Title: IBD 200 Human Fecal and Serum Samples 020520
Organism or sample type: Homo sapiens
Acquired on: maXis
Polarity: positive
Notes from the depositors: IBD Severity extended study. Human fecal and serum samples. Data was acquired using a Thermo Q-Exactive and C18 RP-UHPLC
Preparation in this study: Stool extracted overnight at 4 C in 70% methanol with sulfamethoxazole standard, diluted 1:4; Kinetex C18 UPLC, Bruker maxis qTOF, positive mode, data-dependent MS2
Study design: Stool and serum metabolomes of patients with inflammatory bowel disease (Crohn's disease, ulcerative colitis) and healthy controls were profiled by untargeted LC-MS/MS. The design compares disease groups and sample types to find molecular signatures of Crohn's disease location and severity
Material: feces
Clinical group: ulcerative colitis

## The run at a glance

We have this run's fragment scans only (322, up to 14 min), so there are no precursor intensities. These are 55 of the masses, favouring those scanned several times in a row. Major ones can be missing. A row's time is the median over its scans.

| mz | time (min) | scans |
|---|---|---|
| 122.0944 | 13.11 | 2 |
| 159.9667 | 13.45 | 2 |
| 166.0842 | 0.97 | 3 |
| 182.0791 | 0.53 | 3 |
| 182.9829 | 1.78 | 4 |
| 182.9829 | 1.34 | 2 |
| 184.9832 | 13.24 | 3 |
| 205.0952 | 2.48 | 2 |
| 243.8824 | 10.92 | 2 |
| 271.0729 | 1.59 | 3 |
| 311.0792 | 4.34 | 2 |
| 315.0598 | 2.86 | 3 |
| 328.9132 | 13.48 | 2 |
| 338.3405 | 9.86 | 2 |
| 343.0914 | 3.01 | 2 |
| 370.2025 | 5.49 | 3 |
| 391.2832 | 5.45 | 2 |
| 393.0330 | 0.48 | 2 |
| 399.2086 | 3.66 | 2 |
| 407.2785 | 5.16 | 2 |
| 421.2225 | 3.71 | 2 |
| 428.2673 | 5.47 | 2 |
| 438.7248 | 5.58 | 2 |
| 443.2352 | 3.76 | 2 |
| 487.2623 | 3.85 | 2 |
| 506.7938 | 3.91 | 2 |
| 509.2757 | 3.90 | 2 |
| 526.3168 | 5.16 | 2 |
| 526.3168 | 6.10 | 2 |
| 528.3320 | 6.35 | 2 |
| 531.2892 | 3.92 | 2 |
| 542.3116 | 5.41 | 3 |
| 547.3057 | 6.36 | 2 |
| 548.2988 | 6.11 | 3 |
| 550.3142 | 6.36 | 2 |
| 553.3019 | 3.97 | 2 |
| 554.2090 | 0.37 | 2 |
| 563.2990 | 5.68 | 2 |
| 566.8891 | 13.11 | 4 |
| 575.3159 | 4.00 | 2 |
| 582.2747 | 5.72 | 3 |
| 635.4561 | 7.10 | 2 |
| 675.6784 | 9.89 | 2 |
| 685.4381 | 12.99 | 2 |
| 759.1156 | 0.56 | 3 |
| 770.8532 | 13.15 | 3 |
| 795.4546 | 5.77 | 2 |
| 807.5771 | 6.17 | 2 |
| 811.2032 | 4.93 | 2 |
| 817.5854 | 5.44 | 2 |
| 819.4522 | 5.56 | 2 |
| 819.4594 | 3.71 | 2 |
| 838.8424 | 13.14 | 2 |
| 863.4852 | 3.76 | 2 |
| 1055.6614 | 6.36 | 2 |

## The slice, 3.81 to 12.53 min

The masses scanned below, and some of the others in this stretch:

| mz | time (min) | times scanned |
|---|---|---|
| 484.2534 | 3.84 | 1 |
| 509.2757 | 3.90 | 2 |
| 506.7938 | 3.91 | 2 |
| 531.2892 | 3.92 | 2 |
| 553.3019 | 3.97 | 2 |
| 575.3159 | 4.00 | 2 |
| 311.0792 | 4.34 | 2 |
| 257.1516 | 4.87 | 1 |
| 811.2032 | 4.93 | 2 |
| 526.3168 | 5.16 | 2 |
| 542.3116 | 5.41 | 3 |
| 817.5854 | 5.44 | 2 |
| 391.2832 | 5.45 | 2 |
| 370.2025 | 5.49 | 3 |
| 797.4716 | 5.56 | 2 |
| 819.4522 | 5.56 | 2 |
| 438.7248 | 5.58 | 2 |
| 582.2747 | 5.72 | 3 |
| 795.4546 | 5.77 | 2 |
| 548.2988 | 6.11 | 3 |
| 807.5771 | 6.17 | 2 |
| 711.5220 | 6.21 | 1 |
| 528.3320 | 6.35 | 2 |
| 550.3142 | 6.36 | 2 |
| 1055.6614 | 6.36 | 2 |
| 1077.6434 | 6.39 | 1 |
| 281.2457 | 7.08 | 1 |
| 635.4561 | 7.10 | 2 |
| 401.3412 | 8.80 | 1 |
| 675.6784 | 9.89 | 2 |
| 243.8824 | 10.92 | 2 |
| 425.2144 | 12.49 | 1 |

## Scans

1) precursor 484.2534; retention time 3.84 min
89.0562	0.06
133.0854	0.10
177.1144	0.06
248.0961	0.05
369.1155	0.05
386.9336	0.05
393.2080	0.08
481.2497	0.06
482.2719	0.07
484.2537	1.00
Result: Best ion formula, uncertain: C24H38NO9+. This spectrum alone may not be enough to confirm it. (p = 0.50).
Peak formulas, by exact mass: 133.0854: C6H13O3+ | 369.1155: C17H21O9+ | 393.2080: C18H33O9+ loss of C6H5N | 484.2537: C24H38NO9+ (precursor)

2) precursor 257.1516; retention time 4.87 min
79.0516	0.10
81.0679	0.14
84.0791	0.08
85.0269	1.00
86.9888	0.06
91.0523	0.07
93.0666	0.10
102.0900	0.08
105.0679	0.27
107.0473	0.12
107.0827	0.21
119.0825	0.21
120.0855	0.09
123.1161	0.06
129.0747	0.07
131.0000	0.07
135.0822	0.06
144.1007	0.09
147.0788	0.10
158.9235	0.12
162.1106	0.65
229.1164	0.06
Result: Fragments with one fitting formula: 123.1161 C9H15+, 84.0791 C5H10N+. No formula scored well. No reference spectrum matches.

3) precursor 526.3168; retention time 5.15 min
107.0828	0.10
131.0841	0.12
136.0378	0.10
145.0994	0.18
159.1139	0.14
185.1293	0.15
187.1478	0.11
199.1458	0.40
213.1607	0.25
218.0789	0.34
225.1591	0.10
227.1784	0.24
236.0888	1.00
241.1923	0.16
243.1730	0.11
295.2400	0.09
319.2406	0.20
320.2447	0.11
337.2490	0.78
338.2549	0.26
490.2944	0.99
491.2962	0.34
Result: Best ion formula, uncertain: C31H44NO6+. (p = 0.80).
Peak formulas, by exact mass: 107.0828: C8H11+ | 131.0841: C10H11+ | 136.0378: C7H6NO2+ | 145.0994: C11H13+ | 159.1139: C12H15+ | 185.1293: C14H17+ | 187.1478: C14H19+ | 199.1458: C15H19+ | 213.1607: C16H21+ | 218.0789: C12H12NO3+ | 225.1591: C17H21+ | 227.1784: C17H23+ | 236.0888: C12H14NO4+ | 241.1923: C18H25+ | 243.1730: C17H23O+ | 295.2400: C22H31+ | 337.2490: C24H33O+ | 490.2944: C31H40NO4+ loss of 2 H2O

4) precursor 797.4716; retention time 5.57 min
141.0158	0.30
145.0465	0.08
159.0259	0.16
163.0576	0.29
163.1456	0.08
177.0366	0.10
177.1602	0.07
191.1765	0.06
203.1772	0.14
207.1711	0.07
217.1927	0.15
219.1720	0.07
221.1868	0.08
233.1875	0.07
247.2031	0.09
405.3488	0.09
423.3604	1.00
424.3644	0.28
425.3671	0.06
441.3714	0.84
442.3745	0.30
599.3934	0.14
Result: Tentatively Soyasaponin III, CC1(C)CC(O)C2(C)CCC3(C)C(=CCC4C5(C)CCC(OC6OC(C(=O)O)C(O)C(O)C6OC6OC(CO)C(O)C(O)C6O)C(C)(CO)C5CCC43C)C2C1 or a related isomer (C42H68O14, [M+H]+). (p = 0.69).
Peak formulas, by exact mass: 141.0158: C6H5O4+ | 145.0465: C6H9O4+ | 159.0259: C6H7O5+ | 163.0576: C6H11O5+ | 163.1456: C12H19+ | 177.0366: C6H9O6+ | 177.1602: C13H21+ | 191.1765: C14H23+ | 203.1772: C15H23+ | 207.1711: C14H23O+ | 217.1927: C16H25+ | 219.1720: C15H23O+ | 221.1868: C15H25O+ | 233.1875: C16H25O+ | 247.2031: C17H27O+ | 423.3604: C30H47O+ | 441.3714: C30H49O2+

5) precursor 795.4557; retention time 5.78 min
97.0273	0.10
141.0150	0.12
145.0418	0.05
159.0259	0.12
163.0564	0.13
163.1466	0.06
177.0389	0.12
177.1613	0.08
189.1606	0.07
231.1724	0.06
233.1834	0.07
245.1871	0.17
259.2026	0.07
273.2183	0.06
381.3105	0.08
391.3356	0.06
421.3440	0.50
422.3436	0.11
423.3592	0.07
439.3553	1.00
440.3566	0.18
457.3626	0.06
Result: [M+H]+ of C42H66O14; probably CC1(C)CC(=O)C2(C)CCC3(C)C(=CCC4C5(C)CCC(OC6OC(C(=O)O)C(O)C(O)C6OC6OC(CO)C(O)C(O)C6O)C(C)(CO)C5CCC43C)C2C1 or a near isomer. (p = 0.84).
Peak formulas, by exact mass: 97.0273: C5H5O2+ | 141.0150: C6H5O4+ | 159.0259: C6H7O5+ | 163.0564: C6H11O5+ | 163.1466: C12H19+ | 177.0389: C6H9O6+ | 177.1613: C13H21+ | 189.1606: C14H21+ | 231.1724: C16H23O+ | 245.1871: C17H25O+ | 259.2026: C18H27O+ | 273.2183: C19H29O+ | 381.3105: C27H41O+ | 423.3592: C30H47O+ | 439.3553: C30H47O2+ | 457.3626: C30H49O3+

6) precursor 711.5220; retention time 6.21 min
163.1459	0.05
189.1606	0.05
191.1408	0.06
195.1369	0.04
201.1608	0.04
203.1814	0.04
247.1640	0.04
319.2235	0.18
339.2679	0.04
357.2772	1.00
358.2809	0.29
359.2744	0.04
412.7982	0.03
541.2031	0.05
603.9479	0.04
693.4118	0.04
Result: Tentative formulas, best first: C37H75O12+, score 0.18. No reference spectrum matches.

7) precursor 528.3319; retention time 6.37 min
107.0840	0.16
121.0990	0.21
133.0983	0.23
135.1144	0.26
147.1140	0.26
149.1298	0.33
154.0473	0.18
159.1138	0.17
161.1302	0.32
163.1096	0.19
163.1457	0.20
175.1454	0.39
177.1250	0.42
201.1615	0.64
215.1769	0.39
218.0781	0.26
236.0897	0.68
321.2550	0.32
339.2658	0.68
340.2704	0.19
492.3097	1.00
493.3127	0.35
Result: Tentatively CC(CCC(=O)Nc1ccc(O)c(C(=O)O)c1)C1CCC2C3C(O)CC4CC(O)CCC4(C)C3CCC12C or a related isomer (C31H45NO6, [M+H]+). (p = 0.51). Likely class: Steroids and steroid derivatives.
Peak formulas, by exact mass: 107.0840: C8H11+ | 121.0990: C9H13+ | 133.0983: C10H13+ | 135.1144: C10H15+ | 147.1140: C11H15+ | 149.1298: C11H17+ | 154.0473: C7H8NO3+ | 159.1138: C12H15+ | 161.1302: C12H17+ | 163.1096: C11H15O+ | 163.1457: C12H19+ | 175.1454: C13H19+ | 177.1250: C12H17O+ | 201.1615: C15H21+ | 215.1769: C16H23+ | 218.0781: C12H12NO3+ | 236.0897: C12H14NO4+ | 321.2550: C24H33+ | 339.2658: C24H35O+ | 492.3097: C31H42NO4+ loss of 2 H2O
Chance of each structure for C31H45NO6 [M+H]+: CC(CCC(=O)Nc1ccc(O)c(C(=O)O)c1)C1CCC2C3C(O)CC4CC(O)CCC4(C)C3CCC12C (0.21) | something else (0.79)

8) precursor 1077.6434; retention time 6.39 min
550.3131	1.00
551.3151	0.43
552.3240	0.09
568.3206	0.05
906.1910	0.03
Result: Comes out with scan 7, and the two masses fit one molecule, C31H45NO6, as [M+H]+ there and [2M+Na]+ here. So this ion is probably C62H90N2NaO12+.

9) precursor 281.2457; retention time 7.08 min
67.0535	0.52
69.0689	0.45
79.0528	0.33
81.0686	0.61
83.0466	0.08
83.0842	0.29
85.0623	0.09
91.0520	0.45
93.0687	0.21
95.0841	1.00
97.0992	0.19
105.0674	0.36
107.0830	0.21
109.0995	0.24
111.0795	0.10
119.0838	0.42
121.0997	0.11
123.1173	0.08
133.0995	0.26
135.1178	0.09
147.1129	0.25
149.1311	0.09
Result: Best ion formula, uncertain: C18H33O2+. (p = 0.90). Likely class: Fatty Acyls. A better scan would help confirm this.
Peak formulas, by exact mass: 67.0535: C5H7+ | 69.0689: C5H9+ | 79.0528: C6H7+ | 81.0686: C6H9+ | 83.0466: C5H7O+ | 83.0842: C6H11+ | 85.0623: C5H9O+ | 91.0520: C7H7+ | 93.0687: C7H9+ | 95.0841: C7H11+ | 97.0992: C7H13+ | 105.0674: C8H9+ | 107.0830: C8H11+ | 109.0995: C8H13+ | 111.0795: C7H11O+ | 119.0838: C9H11+ | 121.0997: C9H13+ | 133.0995: C10H13+ | 149.1311: C11H17+

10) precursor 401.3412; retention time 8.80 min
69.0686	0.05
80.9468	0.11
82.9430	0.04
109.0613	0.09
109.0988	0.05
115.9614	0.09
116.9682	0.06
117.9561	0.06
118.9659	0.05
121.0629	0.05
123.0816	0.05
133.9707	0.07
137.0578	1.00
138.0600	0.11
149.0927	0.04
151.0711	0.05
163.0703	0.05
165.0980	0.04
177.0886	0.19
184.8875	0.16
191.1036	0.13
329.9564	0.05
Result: C27H45O2+; most likely C27H44O2 as [M+H]+. No structure assigned. (p = 0.77).
Peak formulas, by exact mass: 69.0686: C5H9+ | 109.0988: C8H13+ | 121.0629: C8H9O+ | 137.0578: C8H9O2+ | 149.0927: C10H13O+ | 177.0886: C11H13O2+ | 191.1036: C12H15O2+
Chance of each structure for C27H44O2 [M+H]+: CC(C)=CCCC(C)CCCC(C)CCCC1(C)CCc2cc(O)cc(C)c2O1 (0.16) | CC(=CCCC1(C)CCc2cc(O)cc(C)c2O1)CCCC(C)CCCC(C)C (0.06) | CC(=CCCC(C)CCCC1(C)CCc2cc(O)cc(C)c2O1)CCCC(C)C (0.05) | something else (0.73)

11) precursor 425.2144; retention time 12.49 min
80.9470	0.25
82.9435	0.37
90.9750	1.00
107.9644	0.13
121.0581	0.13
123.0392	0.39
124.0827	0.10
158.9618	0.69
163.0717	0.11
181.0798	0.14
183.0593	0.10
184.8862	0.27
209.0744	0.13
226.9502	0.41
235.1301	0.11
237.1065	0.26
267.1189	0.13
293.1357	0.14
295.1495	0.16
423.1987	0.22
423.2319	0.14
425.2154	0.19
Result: Best ion formula, uncertain: C20H34NaO8+. This spectrum alone may not be enough to confirm it. Much of the strong signal is not assigned to this ion.

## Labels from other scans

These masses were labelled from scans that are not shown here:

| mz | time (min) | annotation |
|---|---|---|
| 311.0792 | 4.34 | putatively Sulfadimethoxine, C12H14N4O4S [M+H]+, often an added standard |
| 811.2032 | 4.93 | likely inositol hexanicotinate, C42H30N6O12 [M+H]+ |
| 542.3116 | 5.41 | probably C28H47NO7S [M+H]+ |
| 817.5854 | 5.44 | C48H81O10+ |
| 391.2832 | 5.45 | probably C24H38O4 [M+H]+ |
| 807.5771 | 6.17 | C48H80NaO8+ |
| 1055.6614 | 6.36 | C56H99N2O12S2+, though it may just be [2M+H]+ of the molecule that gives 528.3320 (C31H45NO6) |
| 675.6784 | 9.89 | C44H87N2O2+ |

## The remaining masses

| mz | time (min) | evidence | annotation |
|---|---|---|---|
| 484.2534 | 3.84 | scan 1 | tentatively C24H38NO9+, in a PEG-type series, so probably a contaminant |
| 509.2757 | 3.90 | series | probably an ethoxylated polymer, one of a series 44.026 Da apart in neutral mass |
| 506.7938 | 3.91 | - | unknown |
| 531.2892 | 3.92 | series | probably an ethoxylated polymer, one of a series 44.026 Da apart in neutral mass |
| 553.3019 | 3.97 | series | probably an ethoxylated polymer, one of a series 44.026 Da apart in neutral mass |
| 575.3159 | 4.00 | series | probably an ethoxylated polymer, one of a series 44.026 Da apart in neutral mass |
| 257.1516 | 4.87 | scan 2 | unknown |
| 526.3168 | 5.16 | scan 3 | tentatively C31H44NO6+ |
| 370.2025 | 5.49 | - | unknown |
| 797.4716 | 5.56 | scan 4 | tentatively Soyasaponin III or an isomer, C42H68O14 [M+H]+ |
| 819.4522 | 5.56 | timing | probably [M+Na]+ of the molecule that gives 797.4716 (tentatively Soyasaponin III or an isomer) |
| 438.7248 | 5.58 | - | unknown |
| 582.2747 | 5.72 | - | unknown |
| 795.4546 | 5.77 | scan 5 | likely CC1(C)CC(=O)C2(C)CCC3(C)C(=CCC4C5(C)CCC(OC6OC(C(=O)O)C(O)C(O)C6OC6OC(CO)C(O)C(O)C6O)C(C)(CO)C5CCC43C)C2C1 or an isomer, C42H66O14 [M+H]+ |
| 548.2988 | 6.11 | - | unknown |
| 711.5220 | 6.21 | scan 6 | unknown |
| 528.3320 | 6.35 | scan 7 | tentatively CC(CCC(=O)Nc1ccc(O)c(C(=O)O)c1)C1CCC2C3C(O)CC4CC(O)CCC4(C)C3CCC12C or an isomer, C31H45NO6 [M+H]+ |
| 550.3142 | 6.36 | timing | probably [M+Na]+ of the molecule that gives 528.3320 (C31H45NO6) |
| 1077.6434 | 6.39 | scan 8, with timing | probably [2M+Na]+ of the molecule that gives 528.3320 (C31H45NO6) |
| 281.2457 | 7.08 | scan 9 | tentatively C18H33O2+ |
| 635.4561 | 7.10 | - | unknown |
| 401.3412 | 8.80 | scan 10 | probably C27H44O2 [M+H]+ |
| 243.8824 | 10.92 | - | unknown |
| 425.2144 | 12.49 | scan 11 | tentatively C20H34NaO8+ (the spectrum may be mixed) |

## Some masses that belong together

- At 5.56 min, 2 masses probably come from one molecule, tentatively Soyasaponin III or an isomer (C42H68O14): 797.4716 [M+H]+ and 819.4522 [M+Na]+.
- At 6.35 min, 3 masses probably come from one molecule, tentatively CC(CCC(=O)Nc1ccc(O)c(C(=O)O)c1)C1CCC2C3C(O)CC4CC(O)CCC4(C)C3CCC12C or an isomer (C31H45NO6): 528.3320 [M+H]+, 550.3142 [M+Na]+ and 1077.6434 [2M+Na]+.